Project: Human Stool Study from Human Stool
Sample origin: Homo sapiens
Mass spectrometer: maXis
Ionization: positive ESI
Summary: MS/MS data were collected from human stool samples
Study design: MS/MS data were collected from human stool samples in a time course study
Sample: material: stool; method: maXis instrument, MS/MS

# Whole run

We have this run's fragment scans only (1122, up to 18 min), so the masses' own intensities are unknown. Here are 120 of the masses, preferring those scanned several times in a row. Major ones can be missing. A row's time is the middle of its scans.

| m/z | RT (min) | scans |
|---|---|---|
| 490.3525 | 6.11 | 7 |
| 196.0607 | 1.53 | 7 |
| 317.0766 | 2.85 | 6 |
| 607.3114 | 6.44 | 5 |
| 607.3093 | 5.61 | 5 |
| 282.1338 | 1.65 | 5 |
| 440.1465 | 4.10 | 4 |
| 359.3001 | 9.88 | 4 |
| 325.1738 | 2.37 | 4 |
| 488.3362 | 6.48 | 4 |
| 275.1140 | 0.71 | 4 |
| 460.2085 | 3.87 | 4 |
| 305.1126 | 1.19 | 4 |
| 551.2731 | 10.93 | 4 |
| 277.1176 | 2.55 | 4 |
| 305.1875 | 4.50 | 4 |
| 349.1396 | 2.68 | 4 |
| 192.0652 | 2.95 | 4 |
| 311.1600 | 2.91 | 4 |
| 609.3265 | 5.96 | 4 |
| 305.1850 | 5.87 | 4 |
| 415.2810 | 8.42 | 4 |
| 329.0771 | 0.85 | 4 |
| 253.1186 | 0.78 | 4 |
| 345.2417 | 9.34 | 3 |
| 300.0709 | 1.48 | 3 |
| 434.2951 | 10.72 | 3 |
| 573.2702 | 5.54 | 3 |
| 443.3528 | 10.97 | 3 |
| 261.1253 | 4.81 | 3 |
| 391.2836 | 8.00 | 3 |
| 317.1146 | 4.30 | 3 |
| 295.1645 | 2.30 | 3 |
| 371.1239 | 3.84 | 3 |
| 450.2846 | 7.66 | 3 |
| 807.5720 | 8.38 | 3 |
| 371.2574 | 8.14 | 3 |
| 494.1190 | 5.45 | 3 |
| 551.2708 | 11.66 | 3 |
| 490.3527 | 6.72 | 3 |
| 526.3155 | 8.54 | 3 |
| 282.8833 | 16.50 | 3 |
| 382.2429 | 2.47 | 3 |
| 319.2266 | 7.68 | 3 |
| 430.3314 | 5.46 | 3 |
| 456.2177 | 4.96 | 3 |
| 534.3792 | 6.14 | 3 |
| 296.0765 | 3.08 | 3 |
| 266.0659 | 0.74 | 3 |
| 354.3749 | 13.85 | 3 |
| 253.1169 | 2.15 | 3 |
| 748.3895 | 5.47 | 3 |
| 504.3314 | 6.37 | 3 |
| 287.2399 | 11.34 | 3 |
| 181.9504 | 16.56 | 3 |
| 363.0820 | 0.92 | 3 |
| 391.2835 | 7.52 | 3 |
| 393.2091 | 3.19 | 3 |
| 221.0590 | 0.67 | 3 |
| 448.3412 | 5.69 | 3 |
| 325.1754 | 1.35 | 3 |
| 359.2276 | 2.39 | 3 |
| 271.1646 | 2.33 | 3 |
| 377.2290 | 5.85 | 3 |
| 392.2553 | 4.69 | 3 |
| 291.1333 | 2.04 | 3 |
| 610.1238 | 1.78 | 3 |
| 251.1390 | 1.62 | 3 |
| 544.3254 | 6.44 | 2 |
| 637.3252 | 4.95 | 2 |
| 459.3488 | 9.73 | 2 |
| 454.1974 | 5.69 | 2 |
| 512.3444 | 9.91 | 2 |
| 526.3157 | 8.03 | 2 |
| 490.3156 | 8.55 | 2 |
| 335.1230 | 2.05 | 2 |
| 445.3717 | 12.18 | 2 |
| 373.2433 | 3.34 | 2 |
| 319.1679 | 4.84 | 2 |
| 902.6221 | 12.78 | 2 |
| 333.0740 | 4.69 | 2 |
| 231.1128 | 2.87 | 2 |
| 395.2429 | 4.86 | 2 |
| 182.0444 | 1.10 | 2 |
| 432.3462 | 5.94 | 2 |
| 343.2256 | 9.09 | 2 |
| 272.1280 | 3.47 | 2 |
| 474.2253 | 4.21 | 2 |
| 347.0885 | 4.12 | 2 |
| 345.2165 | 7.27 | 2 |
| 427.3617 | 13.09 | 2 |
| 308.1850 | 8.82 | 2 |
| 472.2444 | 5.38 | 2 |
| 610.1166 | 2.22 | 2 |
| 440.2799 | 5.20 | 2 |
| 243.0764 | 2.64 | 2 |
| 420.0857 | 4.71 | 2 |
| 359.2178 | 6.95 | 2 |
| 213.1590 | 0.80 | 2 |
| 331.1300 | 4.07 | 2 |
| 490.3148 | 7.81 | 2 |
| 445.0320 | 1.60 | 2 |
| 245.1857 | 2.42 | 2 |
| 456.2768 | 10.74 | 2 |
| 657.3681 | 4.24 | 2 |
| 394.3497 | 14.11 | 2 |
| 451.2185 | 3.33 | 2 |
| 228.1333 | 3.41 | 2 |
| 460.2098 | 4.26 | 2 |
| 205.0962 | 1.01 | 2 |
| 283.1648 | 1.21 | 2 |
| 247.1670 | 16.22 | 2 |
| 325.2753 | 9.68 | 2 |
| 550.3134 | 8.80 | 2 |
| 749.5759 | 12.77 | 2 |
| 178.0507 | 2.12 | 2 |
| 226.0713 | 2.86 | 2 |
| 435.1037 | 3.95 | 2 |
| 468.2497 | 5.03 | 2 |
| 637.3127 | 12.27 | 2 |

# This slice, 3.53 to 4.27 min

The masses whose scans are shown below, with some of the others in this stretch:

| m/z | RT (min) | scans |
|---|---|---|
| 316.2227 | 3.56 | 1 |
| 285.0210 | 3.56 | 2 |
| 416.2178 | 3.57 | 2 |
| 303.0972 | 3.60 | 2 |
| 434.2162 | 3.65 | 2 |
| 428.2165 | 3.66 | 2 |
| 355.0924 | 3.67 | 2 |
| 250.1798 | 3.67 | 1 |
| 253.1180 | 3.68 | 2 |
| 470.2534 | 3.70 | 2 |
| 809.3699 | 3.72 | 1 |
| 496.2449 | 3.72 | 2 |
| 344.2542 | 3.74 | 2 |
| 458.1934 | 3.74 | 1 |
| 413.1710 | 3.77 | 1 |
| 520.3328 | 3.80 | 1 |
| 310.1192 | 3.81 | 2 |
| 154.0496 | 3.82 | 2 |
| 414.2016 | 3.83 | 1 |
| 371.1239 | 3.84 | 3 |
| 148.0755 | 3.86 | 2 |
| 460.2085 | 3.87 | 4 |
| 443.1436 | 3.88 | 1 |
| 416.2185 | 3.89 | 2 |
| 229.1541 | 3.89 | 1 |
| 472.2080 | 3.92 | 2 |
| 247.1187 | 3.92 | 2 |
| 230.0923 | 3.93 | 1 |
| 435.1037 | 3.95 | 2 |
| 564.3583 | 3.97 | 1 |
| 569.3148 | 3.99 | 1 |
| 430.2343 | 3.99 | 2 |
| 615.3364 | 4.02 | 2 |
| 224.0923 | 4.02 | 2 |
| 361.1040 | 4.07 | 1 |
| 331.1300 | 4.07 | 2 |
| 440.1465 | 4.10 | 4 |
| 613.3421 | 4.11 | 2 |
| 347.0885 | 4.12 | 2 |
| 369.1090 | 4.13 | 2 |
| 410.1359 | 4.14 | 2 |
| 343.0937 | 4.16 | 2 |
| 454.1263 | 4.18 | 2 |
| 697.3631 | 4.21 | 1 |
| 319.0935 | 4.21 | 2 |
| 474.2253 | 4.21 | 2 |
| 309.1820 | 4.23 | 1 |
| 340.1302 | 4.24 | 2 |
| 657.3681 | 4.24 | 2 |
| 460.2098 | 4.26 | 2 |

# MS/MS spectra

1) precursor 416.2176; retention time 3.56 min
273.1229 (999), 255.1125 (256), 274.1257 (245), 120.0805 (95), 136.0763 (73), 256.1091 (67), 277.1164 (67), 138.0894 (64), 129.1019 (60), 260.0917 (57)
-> Tentative composition C20H31N3NaO5+. This ion alone may not settle the call. Confidence 0.73.
Fragment ions: 260.0917 C14H14NO4+; 138.0894 C6H13NNaO+; 136.0763 C8H10NO+; 129.1019 C6H13N2O+; 120.0805 C8H10N+

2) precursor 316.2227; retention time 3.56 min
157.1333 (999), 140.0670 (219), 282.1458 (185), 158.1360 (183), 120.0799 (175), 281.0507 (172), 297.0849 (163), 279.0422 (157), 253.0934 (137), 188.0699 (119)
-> Tentative composition C15H30N3O4+. This scan alone may not settle the call. Some main peaks are unassigned, so the spectrum may be mixed.

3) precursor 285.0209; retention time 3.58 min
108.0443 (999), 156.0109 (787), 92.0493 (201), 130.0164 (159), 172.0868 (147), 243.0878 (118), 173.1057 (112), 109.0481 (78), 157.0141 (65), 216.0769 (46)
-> [M+H]+ of C10H9ClN4O2S, probably Sulfachloropyridazine, Nc1ccc(S(=O)(=O)Nc2ccc(Cl)nn2)cc1. Confidence 0.86. Class: Benzene and substituted derivatives.
Fragment ions: 172.0868 C10H10N3+ (loss of ClNO2S); 156.0109 C6H6NO2S+ (piece *S(=O)(=O)c1ccc(N)cc1); 130.0164 C4H5ClN3+ (piece *Nc1ccc(Cl)nn1); 108.0443 C6H6NO+ (loss of C4H4ClN3OS); 92.0493 C6H6N+ (piece *c1ccc(N)cc1)
Possible structures for C10H9ClN4O2S [M+H]+ (probability): Sulfachloropyridazine, Nc1ccc(S(=O)(=O)Nc2ccc(Cl)nn2)cc1, p=0.86; Sulfaclozine, Nc1ccc(S(=O)(=O)Nc2cncc(Cl)n2)cc1, p=0.04; something else, p=0.10

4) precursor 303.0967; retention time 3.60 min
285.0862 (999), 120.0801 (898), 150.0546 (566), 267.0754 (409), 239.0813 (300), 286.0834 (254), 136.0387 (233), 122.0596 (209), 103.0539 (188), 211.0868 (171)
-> Likely formula C15H14N2O5 ([M+H]+, ion C15H15N2O5+). Confidence 0.83.
Fragment ions: 285.0862 C15H13N2O4+ (loss of H2O); 267.0754 C15H11N2O3+ (loss of 2 H2O); 239.0813 C14H11N2O2+ (loss of CH2O2 + H2O); 211.0868 C13H11N2O+ (loss of C2H4O4); 150.0546 C8H8NO2+ (loss of C7H7NO3); 136.0387 C7H6NO2+ (loss of C8H9NO3); 122.0596 C7H8NO+ (loss of C8H7NO4); 120.0801 C8H10N+ (loss of C7H5NO5); 103.0539 C8H7+

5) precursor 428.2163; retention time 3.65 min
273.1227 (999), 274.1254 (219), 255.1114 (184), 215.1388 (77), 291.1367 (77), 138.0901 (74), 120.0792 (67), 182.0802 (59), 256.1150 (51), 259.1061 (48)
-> Composition C23H30N3O5+; not identified further. Confidence 0.97.
Fragment ions: 291.1367 C20H19O2+ (loss of C3H11N3O3); 273.1227 C15H17N2O3+ (loss of C8H13NO2); 259.1061 C14H15N2O3+ (loss of C9H15NO2); 255.1114 C15H15N2O2+ (loss of C8H15NO3); 215.1388 C10H19N2O3+; 182.0802 C9H12NO3+; 138.0901 C8H12NO+; 120.0792 C8H10N+

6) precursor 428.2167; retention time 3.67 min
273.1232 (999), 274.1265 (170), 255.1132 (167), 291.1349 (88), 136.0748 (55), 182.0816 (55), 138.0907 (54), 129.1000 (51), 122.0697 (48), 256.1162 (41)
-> Composition C23H30N3O5+; not identified further. Confidence 0.97.
Fragment ions: 273.1232 C15H17N2O3+ (loss of C8H13NO2); 255.1132 C15H15N2O2+ (loss of C8H15NO3); 182.0816 C9H12NO3+; 138.0907 C8H12NO+; 136.0748 C8H10NO+; 122.0697 C6H8N3+

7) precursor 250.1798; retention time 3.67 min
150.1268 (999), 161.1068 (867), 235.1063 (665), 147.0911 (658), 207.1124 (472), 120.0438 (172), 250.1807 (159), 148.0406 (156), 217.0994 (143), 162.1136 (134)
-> Composition C15H24NO2+; not identified further. This scan alone may not settle the call. Some main peaks are unassigned, so the spectrum may be mixed.

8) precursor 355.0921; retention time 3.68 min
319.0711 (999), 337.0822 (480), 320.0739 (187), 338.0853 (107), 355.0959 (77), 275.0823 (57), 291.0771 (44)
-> Likely formula C18H14N2O6 ([M+H]+, ion C18H15N2O6+). Confidence 0.79.
Fragment ions: 337.0822 C18H13N2O5+ (loss of H2O); 319.0711 C18H11N2O4+ (loss of 2 H2O); 291.0771 C17H11N2O3+ (loss of CH2O2 + H2O); 275.0823 C17H11N2O2+ (loss of CH4O4)
Possible structures for C18H14N2O6 [M+H]+ (probability): pyrazolofluostatin B, CC1(O)c2[nH]nc3c(O)c4c(c(c23)C(O)C1O)C(=O)c1cccc(O)c1-4, p=0.17; something else, p=0.83

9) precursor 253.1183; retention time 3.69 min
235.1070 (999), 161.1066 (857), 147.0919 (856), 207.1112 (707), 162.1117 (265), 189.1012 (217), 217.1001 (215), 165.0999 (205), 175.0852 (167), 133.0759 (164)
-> Likely formula C12H16N2O4 ([M+H]+, ion C12H17N2O4+). Confidence 0.97. Class: Diazines.
Fragment ions: 235.1070 C12H15N2O3+ (loss of H2O); 207.1112 C11H15N2O2+ (loss of CH2O2); 189.1012 C11H13N2O+ (loss of CH2O2 + H2O); 175.0852 C10H11N2O+ (loss of C2H6O3); 161.1066 C10H13N2+ (loss of C2H4O4); 147.0919 C9H11N2+ (loss of C3H6O4); 133.0759 C8H9N2+ (loss of C4H8O4)
Possible structures for C12H16N2O4 [M+H]+ (probability): 3-ethyl-2,5-pyrazinedipropanoic acid, CCc1nc(CCC(=O)O)cnc1CCC(=O)O, p=0.43; Cc1nc(CCC(=O)O)c(C)nc1CCC(=O)O, p=0.11; O=C(O)CCCc1cnc(CCCC(=O)O)cn1 (in silico), p=0.03; something else, p=0.43

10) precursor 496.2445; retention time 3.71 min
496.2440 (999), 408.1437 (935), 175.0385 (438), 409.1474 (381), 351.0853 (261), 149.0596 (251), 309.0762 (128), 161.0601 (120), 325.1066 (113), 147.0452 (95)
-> Likely formula C27H33N3O6 ([M+H]+, ion C27H34N3O6+). Confidence 0.77.
Fragment ions: 496.2440 precursor; 408.1437 C23H22NO6+ (loss of C4H12N2); 351.0853 C20H15O6+ (loss of C7H19N3); 325.1066 C19H17O5+ (loss of C8H17N3O); 309.0762 C18H13O5+ (loss of C9H21N3O); 175.0385 C10H7O3+; 161.0601 C10H9O2+; 149.0596 C9H9O2+
Possible structures for C27H33N3O6 [M+H]+ (probability): COc1ccc2cc1Oc1cc(cc(OC)c1O)C=CC(=O)NCCCCNCCCNC(=O)C=C2, p=0.07; COc1cc2cc(OC)c1C=CC(=O)NCCCCNCCCNC(=O)C=Cc1ccc(O)c(c1)O2, p=0.04; COc1cc2ccc1Oc1cc(cc(OC)c1O)C=CC(=O)NCCCCNCCCNC(=O)C=C2 (in silico), p=0.04; something else, p=0.85

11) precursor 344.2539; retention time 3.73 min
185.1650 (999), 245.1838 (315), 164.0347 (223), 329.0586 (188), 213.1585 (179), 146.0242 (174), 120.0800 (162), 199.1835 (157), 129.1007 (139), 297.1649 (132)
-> Likely formula C17H33N3O4 ([M+H]+, ion C17H34N3O4+). This scan alone may not settle the call. Confidence 0.92.
Fragment ions: 245.1838 C12H25N2O3+ (loss of C5H9NO); 213.1585 C11H21N2O2+ (loss of C6H13NO2); 185.1650 C10H21N2O+ (loss of C7H13NO3); 164.0347 C8H6NO3+; 129.1007 C6H13N2O+; 120.0800 C8H10N+
Possible structures for C17H33N3O4 [M+H]+ (probability): Val-Ile-Ile, CCC(C)C(NC(=O)C(NC(=O)C(N)C(C)C)C(C)CC)C(=O)O, p=0.05; Val-Leu-Ile, CCC(C)C(NC(=O)C(CC(C)C)NC(=O)C(N)C(C)C)C(=O)O, p=0.04; Val-Ile-Leu, CCC(C)C(NC(=O)C(N)C(C)C)C(=O)NC(CC(C)C)C(=O)O, p=0.04; something else, p=0.87

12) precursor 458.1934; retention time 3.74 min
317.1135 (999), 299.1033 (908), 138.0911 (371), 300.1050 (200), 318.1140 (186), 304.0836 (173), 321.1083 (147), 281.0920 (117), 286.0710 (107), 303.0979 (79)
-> Tentative composition C23H28N3O7+. Confidence 0.82.
Fragment ions: 286.0710 C15H12NO5+ (loss of C8H16N2O2); 281.0920 C16H13N2O3+ (loss of C7H15NO4); 138.0911 C8H12NO+

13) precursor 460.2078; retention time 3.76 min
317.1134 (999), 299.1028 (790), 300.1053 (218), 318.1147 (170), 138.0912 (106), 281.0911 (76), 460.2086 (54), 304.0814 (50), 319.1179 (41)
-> Tentative composition C23H30N3O7+. Confidence 0.73.
Fragment ions: 460.2086 precursor; 304.0814 C15H14NO6+ (loss of C8H16N2O); 299.1028 C16H15N2O4+ (loss of C7H15NO3); 281.0911 C16H13N2O3+ (loss of C7H17NO4); 138.0912 C8H12NO+

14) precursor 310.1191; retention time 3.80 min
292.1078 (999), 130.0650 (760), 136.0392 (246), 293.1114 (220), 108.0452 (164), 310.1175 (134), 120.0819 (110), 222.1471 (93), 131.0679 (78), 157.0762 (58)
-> Likely formula C17H15N3O3 ([M+H]+, ion C17H16N3O3+). Confidence 0.76.
Fragment ions: 310.1175 precursor; 292.1078 C17H14N3O2+ (loss of H2O); 157.0762 C10H9N2+ (loss of C7H7NO3); 136.0392 C7H6NO2+ (loss of C10H10N2O); 130.0650 C9H8N+ (loss of C8H8N2O3); 108.0452 C6H6NO+

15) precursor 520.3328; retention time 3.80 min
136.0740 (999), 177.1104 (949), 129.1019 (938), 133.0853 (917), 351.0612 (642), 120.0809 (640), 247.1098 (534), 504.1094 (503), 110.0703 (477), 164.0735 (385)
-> Tentative composition C22H50NO12+. This scan alone may not settle the call. Some main peaks are unassigned, so the spectrum may be mixed.

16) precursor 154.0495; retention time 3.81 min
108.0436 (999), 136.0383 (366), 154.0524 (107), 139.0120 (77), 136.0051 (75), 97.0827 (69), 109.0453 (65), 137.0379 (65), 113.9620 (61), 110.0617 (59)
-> Losses from the precursor: H2O to 136.0383, CH2O2 to 108.0436. Formula candidates: C7H8NO3+, score 0.94. If right, neutral C7H7NO3, [M+H]+. Assuming C7H8NO3+: assigned ions: 136.0383 C7H6NO2+, 108.0436 C6H6NO+. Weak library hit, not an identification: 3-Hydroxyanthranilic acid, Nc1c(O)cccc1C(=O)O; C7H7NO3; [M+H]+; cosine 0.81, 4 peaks.

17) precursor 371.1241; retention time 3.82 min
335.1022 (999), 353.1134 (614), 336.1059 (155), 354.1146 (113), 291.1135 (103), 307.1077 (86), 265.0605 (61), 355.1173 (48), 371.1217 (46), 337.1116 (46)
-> Composition C19H19N2O6+; not identified further. Confidence 0.95.
Fragment ions: 371.1217 precursor; 353.1134 C19H17N2O5+ (loss of H2O); 335.1022 C19H15N2O4+ (loss of 2 H2O); 307.1077 C18H15N2O3+ (loss of CH2O2 + H2O); 291.1135 C18H15N2O2+ (loss of CH4O4); 265.0605 C15H9N2O3+ (loss of C4H10O3)

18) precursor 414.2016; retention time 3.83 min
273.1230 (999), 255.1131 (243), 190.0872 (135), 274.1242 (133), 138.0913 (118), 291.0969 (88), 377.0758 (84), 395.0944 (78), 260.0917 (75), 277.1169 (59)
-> Tentative composition C22H28N3O5+. Confidence 0.66.
Fragment ions: 291.0969 C14H15N2O5+ (loss of C8H13N); 277.1169 C14H17N2O4+ (loss of C8H11NO); 273.1230 C15H17N2O3+ (loss of C7H11NO2); 260.0917 C14H14NO4+ (loss of C8H14N2O); 255.1131 C15H15N2O2+ (loss of C7H13NO3); 190.0872 C11H12NO2+; 138.0913 C8H12NO+

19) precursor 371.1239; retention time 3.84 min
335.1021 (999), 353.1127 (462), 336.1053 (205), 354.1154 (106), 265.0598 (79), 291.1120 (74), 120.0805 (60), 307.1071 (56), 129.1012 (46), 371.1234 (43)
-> Composition C19H19N2O6+; not identified further. Confidence 0.95.
Fragment ions: 371.1234 precursor; 353.1127 C19H17N2O5+ (loss of H2O); 335.1021 C19H15N2O4+ (loss of 2 H2O); 307.1071 C18H15N2O3+ (loss of CH2O2 + H2O); 291.1120 C18H15N2O2+ (loss of CH4O4); 265.0598 C15H9N2O3+ (loss of C4H10O3); 120.0805 C8H10N+

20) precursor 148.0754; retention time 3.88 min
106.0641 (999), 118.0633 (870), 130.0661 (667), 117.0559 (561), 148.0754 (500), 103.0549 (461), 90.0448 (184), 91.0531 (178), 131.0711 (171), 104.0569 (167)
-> [M+H]+ of C9H9NO, probably O=C1CCc2ccccc2N1. Confidence 0.70.
Fragment ions: 148.0754 precursor; 130.0661 C9H8N+ (loss of H2O); 118.0633 C8H8N+ (loss of CH2O); 106.0641 C7H8N+ (loss of C2H2O); 103.0549 C8H7+ (loss of CH3NO); 91.0531 C7H7+ benzyl/tropylium
Possible structures for C9H9NO [M+H]+ (probability): O=C1CCc2ccccc2N1, p=0.70; 1,4-dihydroquinolin-3-ol, OC1=CNc2ccccc2C1, p=0.05; something else, p=0.25

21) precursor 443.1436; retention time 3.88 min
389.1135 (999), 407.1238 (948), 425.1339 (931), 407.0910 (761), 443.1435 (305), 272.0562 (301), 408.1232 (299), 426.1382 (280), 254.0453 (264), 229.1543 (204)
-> Losses from the precursor: H2O to 425.1339, 2 H2O to 407.1238, 3 H2O to 389.1135.

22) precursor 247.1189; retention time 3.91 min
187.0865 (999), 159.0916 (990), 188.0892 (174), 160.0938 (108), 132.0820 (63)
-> Level 3: related to the [M+H]+ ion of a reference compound, Nc1nc(O)c(Cc2c[nH]c3ccccc23)o1, with +H3N (+17.0265 Da). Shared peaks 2, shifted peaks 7. That gives C12H15N4O2+. The scaffold is a hypothesis.
Fragment ions: 187.0865 C11H11N2O+ (loss of CH4N2O); 159.0916 C10H11N2+ (loss of C2H4N2O2)

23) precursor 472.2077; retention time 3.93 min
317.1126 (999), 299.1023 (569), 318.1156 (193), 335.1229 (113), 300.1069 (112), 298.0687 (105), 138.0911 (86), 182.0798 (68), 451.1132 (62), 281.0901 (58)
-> Tentative composition C24H30N3O7+. Confidence 0.51.
Fragment ions: 335.1229 C16H19N2O6+ (loss of C8H11NO); 317.1126 C16H17N2O5+ (loss of C8H13NO2); 299.1023 C16H15N2O4+ (loss of C8H15NO3); 281.0901 C16H13N2O3+ (loss of C8H17NO4); 182.0798 C9H12NO3+; 138.0911 C8H12NO+

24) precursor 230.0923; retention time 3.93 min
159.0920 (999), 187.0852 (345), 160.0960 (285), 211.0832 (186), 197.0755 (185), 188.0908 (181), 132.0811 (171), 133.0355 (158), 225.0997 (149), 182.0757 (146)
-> Composition C12H12N3O2+; not identified further. This ion alone may not settle the call. Some main peaks are unassigned, so the spectrum may be mixed.

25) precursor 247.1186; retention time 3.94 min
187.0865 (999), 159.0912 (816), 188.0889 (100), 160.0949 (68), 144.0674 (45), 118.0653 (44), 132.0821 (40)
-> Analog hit: a known compound | Nc1nc(O)c(Cc2c[nH]c3ccccc23)o1 | [M+H]+ | delta +17.0265 | +H3N. 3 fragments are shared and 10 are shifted. Ion formula C12H15N4O2+. The link is tentative.
Fragment ions: 187.0865 C11H11N2O+ (loss of CH4N2O); 159.0912 C10H11N2+ (loss of C2H4N2O2); 118.0653 C8H8N+ (loss of C4H7N3O2)

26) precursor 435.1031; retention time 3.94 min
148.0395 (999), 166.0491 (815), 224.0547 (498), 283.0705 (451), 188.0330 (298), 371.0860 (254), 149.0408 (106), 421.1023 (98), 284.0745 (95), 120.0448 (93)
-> Likely formula C19H18N2O10 ([M+H]+, ion C19H19N2O10+). Confidence 0.72.
Fragment ions: 371.0860 C18H15N2O7+ (loss of CH2O2 + H2O); 283.0705 C15H11N2O4+ (loss of C4H8O6); 224.0547 C10H10NO5+; 188.0330 C10H6NO3+; 166.0491 C8H8NO3+; 148.0395 C8H6NO2+; 120.0448 C7H6NO+

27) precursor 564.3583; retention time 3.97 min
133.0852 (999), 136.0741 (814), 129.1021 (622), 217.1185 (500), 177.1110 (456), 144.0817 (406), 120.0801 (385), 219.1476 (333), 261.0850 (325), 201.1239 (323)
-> Composition C24H54NO13+; not identified further. This scan alone may not settle the call.

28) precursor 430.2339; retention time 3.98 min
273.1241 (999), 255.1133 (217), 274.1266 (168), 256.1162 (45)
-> Likely formula C23H31N3O5 ([M+H]+, ion C23H32N3O5+). Confidence 0.73.
Fragment ions: 255.1133 C15H15N2O2+ (loss of C8H17NO3)

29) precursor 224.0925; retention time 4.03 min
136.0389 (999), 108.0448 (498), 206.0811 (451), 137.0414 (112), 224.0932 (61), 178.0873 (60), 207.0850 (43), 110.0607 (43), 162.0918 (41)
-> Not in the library, but it fragments like N-Acetyl Mesalazine (CC(=O)Nc1ccc(O)c(C(=O)O)c1) offset by +28.0313 = +C2H4. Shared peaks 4, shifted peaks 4. Formula C11H13NO4, [M+H]+. The link is tentative.
Fragment ions: 224.0932 precursor; 206.0811 C11H12NO3+ (loss of H2O); 178.0873 C10H12NO2+ (loss of CH2O2); 136.0389 C7H6NO2+ (loss of C4H8O2); 108.0448 C6H6NO+ (loss of C5H8O3)

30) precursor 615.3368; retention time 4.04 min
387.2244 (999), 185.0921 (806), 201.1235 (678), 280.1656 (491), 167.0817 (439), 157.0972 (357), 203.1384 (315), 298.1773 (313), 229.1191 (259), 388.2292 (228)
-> Likely formula C27H46N6O10 ([M+H]+, ion C27H47N6O10+). Confidence 0.98. Class: Polypeptides.
Fragment ions: 280.1656 C14H22N3O3+; 203.1384 C9H19N2O3+; 201.1235 C9H17N2O3+; 185.0921 C8H13N2O3+; 167.0817 C8H11N2O2+; 157.0972 C7H13N2O2+

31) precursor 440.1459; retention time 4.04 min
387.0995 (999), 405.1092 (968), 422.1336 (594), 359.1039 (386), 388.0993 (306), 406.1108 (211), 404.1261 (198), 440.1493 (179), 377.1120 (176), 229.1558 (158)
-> Likely formula C22H21N3O7 ([M+H]+, ion C22H22N3O7+). Confidence 0.76.
Fragment ions: 422.1336 C22H20N3O6+ (loss of H2O); 405.1092 C22H17N2O6+ (loss of H2O + NH3); 404.1261 C22H18N3O5+ (loss of 2 H2O); 387.0995 C22H15N2O5+ (loss of 2 H2O + NH3); 377.1120 C21H17N2O5+ (loss of CH5NO2); 359.1039 C21H15N2O4+

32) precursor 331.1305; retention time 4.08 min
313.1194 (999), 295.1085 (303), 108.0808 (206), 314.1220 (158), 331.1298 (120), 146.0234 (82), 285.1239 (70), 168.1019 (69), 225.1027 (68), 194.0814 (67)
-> Likely formula C17H18N2O5 ([M+H]+, ion C17H19N2O5+). Confidence 0.97.
Fragment ions: 331.1298 precursor; 313.1194 C17H17N2O4+ (loss of H2O); 295.1085 C17H15N2O3+ (loss of 2 H2O); 285.1239 C16H17N2O3+ (loss of CH2O2); 225.1027 C14H13N2O+ (loss of C3H6O4); 194.0814 C10H12NO3+ (loss of C7H7NO2); 168.1019 C9H14NO2+ (loss of C8H5NO3); 108.0808 C7H10N+

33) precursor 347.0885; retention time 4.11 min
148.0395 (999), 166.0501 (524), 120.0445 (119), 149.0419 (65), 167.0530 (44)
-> Likely formula C16H14N2O7 ([M+H]+, ion C16H15N2O7+). Confidence 0.98.
Fragment ions: 166.0501 C8H8NO3+ (loss of C8H7NO4); 148.0395 C8H6NO2+ (loss of C8H9NO5); 120.0445 C7H6NO+

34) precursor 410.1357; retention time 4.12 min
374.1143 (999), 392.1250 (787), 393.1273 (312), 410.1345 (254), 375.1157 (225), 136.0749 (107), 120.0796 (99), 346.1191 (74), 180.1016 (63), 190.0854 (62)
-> Tentative composition C21H20N3O6+. Confidence 0.60.
Fragment ions: 410.1345 precursor; 392.1250 C21H18N3O5+ (loss of H2O); 374.1143 C21H16N3O4+ (loss of 2 H2O); 346.1191 C20H16N3O3+ (loss of CH2O2 + H2O); 190.0854 C11H12NO2+; 180.1016 C10H14NO2+; 136.0749 C8H10NO+; 120.0796 C8H10N+

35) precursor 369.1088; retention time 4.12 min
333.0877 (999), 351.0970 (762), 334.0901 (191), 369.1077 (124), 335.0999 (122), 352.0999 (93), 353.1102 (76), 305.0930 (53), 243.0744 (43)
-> Likely formula C19H16N2O6 ([M+H]+, ion C19H17N2O6+). Confidence 0.82.
Fragment ions: 369.1077 precursor; 351.0970 C19H15N2O5+ (loss of H2O); 333.0877 C19H13N2O4+ (loss of 2 H2O); 305.0930 C18H13N2O3+ (loss of CH2O2 + H2O); 243.0744 C13H11N2O3+ (loss of C6H6O3)

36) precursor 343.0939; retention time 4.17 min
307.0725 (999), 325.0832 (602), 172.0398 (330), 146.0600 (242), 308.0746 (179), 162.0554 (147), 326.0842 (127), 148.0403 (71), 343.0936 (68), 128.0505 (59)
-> Likely formula C17H14N2O6 ([M+H]+, ion C17H15N2O6+). Confidence 0.92.
Fragment ions: 343.0936 precursor; 325.0832 C17H13N2O5+ (loss of H2O); 307.0725 C17H11N2O4+ (loss of 2 H2O); 172.0398 C10H6NO2+ (loss of C7H9NO4); 162.0554 C9H8NO2+ (loss of C8H7NO4); 148.0403 C8H6NO2+ (loss of C9H9NO4); 146.0600 C9H8NO+ (loss of C8H7NO5); 128.0505 C9H6N+

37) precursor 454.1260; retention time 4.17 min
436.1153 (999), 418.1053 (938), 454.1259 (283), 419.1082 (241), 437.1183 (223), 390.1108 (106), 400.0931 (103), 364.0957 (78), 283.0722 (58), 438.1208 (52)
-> Losses from the precursor: H2O to 436.1153, 2 H2O to 418.1053, 3 H2O to 400.0931, CH2O2 + H2O to 390.1108. Formula candidates: C20H25NO9P+, score 0.22; C25H21NNaO6+, score 0.19; C22H25KNO7+, score 0.09.

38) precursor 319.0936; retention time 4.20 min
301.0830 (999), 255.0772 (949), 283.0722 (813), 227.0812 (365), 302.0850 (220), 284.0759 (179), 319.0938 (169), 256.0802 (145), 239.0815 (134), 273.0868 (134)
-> Likely formula C15H14N2O6 ([M+H]+, ion C15H15N2O6+). Confidence 0.97.
Fragment ions: 319.0938 precursor; 301.0830 C15H13N2O5+ (loss of H2O); 283.0722 C15H11N2O4+ (loss of 2 H2O); 273.0868 C14H13N2O4+ (loss of CH2O2); 255.0772 C14H11N2O3+ (loss of CH2O2 + H2O); 239.0815 C14H11N2O2+ (loss of CH4O4); 227.0812 C13H11N2O2+ (loss of C2H4O4)

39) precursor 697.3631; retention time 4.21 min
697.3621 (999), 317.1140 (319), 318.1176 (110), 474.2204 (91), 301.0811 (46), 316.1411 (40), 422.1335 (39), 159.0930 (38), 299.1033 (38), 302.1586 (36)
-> Not annotated.

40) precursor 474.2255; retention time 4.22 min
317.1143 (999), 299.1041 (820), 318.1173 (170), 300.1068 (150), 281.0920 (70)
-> Composition C24H32N3O7+; not identified further. Confidence 0.96.
Fragment ions: 281.0920 C16H13N2O3+ (loss of C8H19NO4)

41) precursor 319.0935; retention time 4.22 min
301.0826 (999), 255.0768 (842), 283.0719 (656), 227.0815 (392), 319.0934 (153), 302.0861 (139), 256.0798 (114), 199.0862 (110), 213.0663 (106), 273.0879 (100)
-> Composition C15H15N2O6+; not identified further. This scan alone may not settle the call. Confidence 0.97.
Fragment ions: 319.0934 precursor; 301.0826 C15H13N2O5+ (loss of H2O); 283.0719 C15H11N2O4+ (loss of 2 H2O); 273.0879 C14H13N2O4+ (loss of CH2O2); 255.0768 C14H11N2O3+ (loss of CH2O2 + H2O); 227.0815 C13H11N2O2+ (loss of C2H4O4); 213.0663 C12H9N2O2+ (loss of C3H6O4); 199.0862 C12H11N2O+ (loss of C3H4O5)

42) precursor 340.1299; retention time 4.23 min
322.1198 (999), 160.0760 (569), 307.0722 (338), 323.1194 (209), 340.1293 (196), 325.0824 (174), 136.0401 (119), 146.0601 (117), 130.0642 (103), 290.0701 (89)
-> Tentative composition C18H18N3O4+. Confidence 0.54.
Fragment ions: 340.1293 precursor; 322.1198 C18H16N3O3+ (loss of H2O); 160.0760 C10H10NO+ (loss of C8H8N2O3); 146.0601 C9H8NO+ (loss of C9H10N2O3); 136.0401 C7H6NO2+; 130.0642 C9H8N+

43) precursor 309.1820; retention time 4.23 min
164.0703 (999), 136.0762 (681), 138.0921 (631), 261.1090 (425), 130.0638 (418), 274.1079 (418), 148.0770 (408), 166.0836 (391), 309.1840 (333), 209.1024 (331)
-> Tentative composition C16H25N2O4+. This scan alone may not settle the call.

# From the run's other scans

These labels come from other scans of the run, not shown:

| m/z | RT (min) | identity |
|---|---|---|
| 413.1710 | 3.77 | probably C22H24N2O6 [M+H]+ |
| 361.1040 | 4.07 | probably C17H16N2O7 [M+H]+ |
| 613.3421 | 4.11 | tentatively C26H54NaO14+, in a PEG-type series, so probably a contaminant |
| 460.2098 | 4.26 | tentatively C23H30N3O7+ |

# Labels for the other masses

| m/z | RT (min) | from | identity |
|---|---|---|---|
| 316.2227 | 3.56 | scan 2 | tentatively C15H30N3O4+ (the spectrum may be mixed) |
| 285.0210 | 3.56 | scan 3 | likely Sulfachloropyridazine, C10H9ClN4O2S [M+H]+, often an added standard |
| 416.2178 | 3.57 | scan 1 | tentatively C20H31N3NaO5+ |
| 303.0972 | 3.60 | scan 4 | probably C15H14N2O5 [M+H]+ |
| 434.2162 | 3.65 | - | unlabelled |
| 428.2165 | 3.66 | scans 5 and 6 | C23H30N3O5+ |
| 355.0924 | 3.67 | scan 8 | probably C18H14N2O6 [M+H]+ |
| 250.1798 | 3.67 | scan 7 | probably C15H24NO2+ (the spectrum may be mixed) |
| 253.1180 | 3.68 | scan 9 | probably C12H16N2O4 [M+H]+ |
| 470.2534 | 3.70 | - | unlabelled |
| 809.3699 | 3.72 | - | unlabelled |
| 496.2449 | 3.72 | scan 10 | probably C27H33N3O6 [M+H]+ |
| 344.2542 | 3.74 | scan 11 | probably C17H33N3O4 [M+H]+ |
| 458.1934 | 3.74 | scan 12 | tentatively C23H28N3O7+ |
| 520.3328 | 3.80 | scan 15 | tentatively C22H50NO12+ (the spectrum may be mixed) |
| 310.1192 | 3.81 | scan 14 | probably C17H15N3O3 [M+H]+ |
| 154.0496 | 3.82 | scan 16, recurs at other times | unlabelled (perhaps background, or a peak's tail) |
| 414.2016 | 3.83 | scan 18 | tentatively C22H28N3O5+ |
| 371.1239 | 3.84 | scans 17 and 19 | C19H19N2O6+ |
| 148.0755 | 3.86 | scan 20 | likely O=C1CCc2ccccc2N1, C9H9NO [M+H]+ |
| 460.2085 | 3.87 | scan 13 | tentatively C23H30N3O7+ |
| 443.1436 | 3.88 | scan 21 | unlabelled |
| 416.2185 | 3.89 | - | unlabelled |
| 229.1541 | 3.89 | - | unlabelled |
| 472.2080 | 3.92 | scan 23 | tentatively C24H30N3O7+ |
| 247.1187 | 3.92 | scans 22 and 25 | C12H15N4O2+ |
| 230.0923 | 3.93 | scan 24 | probably C12H12N3O2+ (the spectrum may be mixed) |
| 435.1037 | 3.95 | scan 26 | probably C19H18N2O10 [M+H]+ |
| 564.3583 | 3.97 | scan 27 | probably C24H54NO13+ |
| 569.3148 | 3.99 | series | probably a PEG-type polymer or detergent, one of a series with steps of C2H4O |
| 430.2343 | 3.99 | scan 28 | probably C23H31N3O5 [M+H]+ |
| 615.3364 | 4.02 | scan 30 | probably C27H46N6O10 [M+H]+ |
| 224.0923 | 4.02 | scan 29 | probably C11H13NO4 [M+H]+ |
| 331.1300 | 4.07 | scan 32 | probably C17H18N2O5 [M+H]+ |
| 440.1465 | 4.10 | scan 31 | probably C22H21N3O7 [M+H]+ |
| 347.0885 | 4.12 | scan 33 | probably C16H14N2O7 [M+H]+ |
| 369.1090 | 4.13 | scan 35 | probably C19H16N2O6 [M+H]+ |
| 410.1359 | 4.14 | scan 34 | tentatively C21H20N3O6+ |
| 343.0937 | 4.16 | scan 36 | probably C17H14N2O6 [M+H]+ |
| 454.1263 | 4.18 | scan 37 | unlabelled |
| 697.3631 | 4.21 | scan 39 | unlabelled |
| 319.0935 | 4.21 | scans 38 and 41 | probably C15H14N2O6 [M+H]+ |
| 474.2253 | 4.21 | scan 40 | C24H32N3O7+ |
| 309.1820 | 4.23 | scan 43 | tentatively C16H25N2O4+ |
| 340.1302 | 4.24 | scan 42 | tentatively C18H18N3O4+ |
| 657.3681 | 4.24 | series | probably a PEG-type polymer or detergent, one of a series with steps of C2H4O |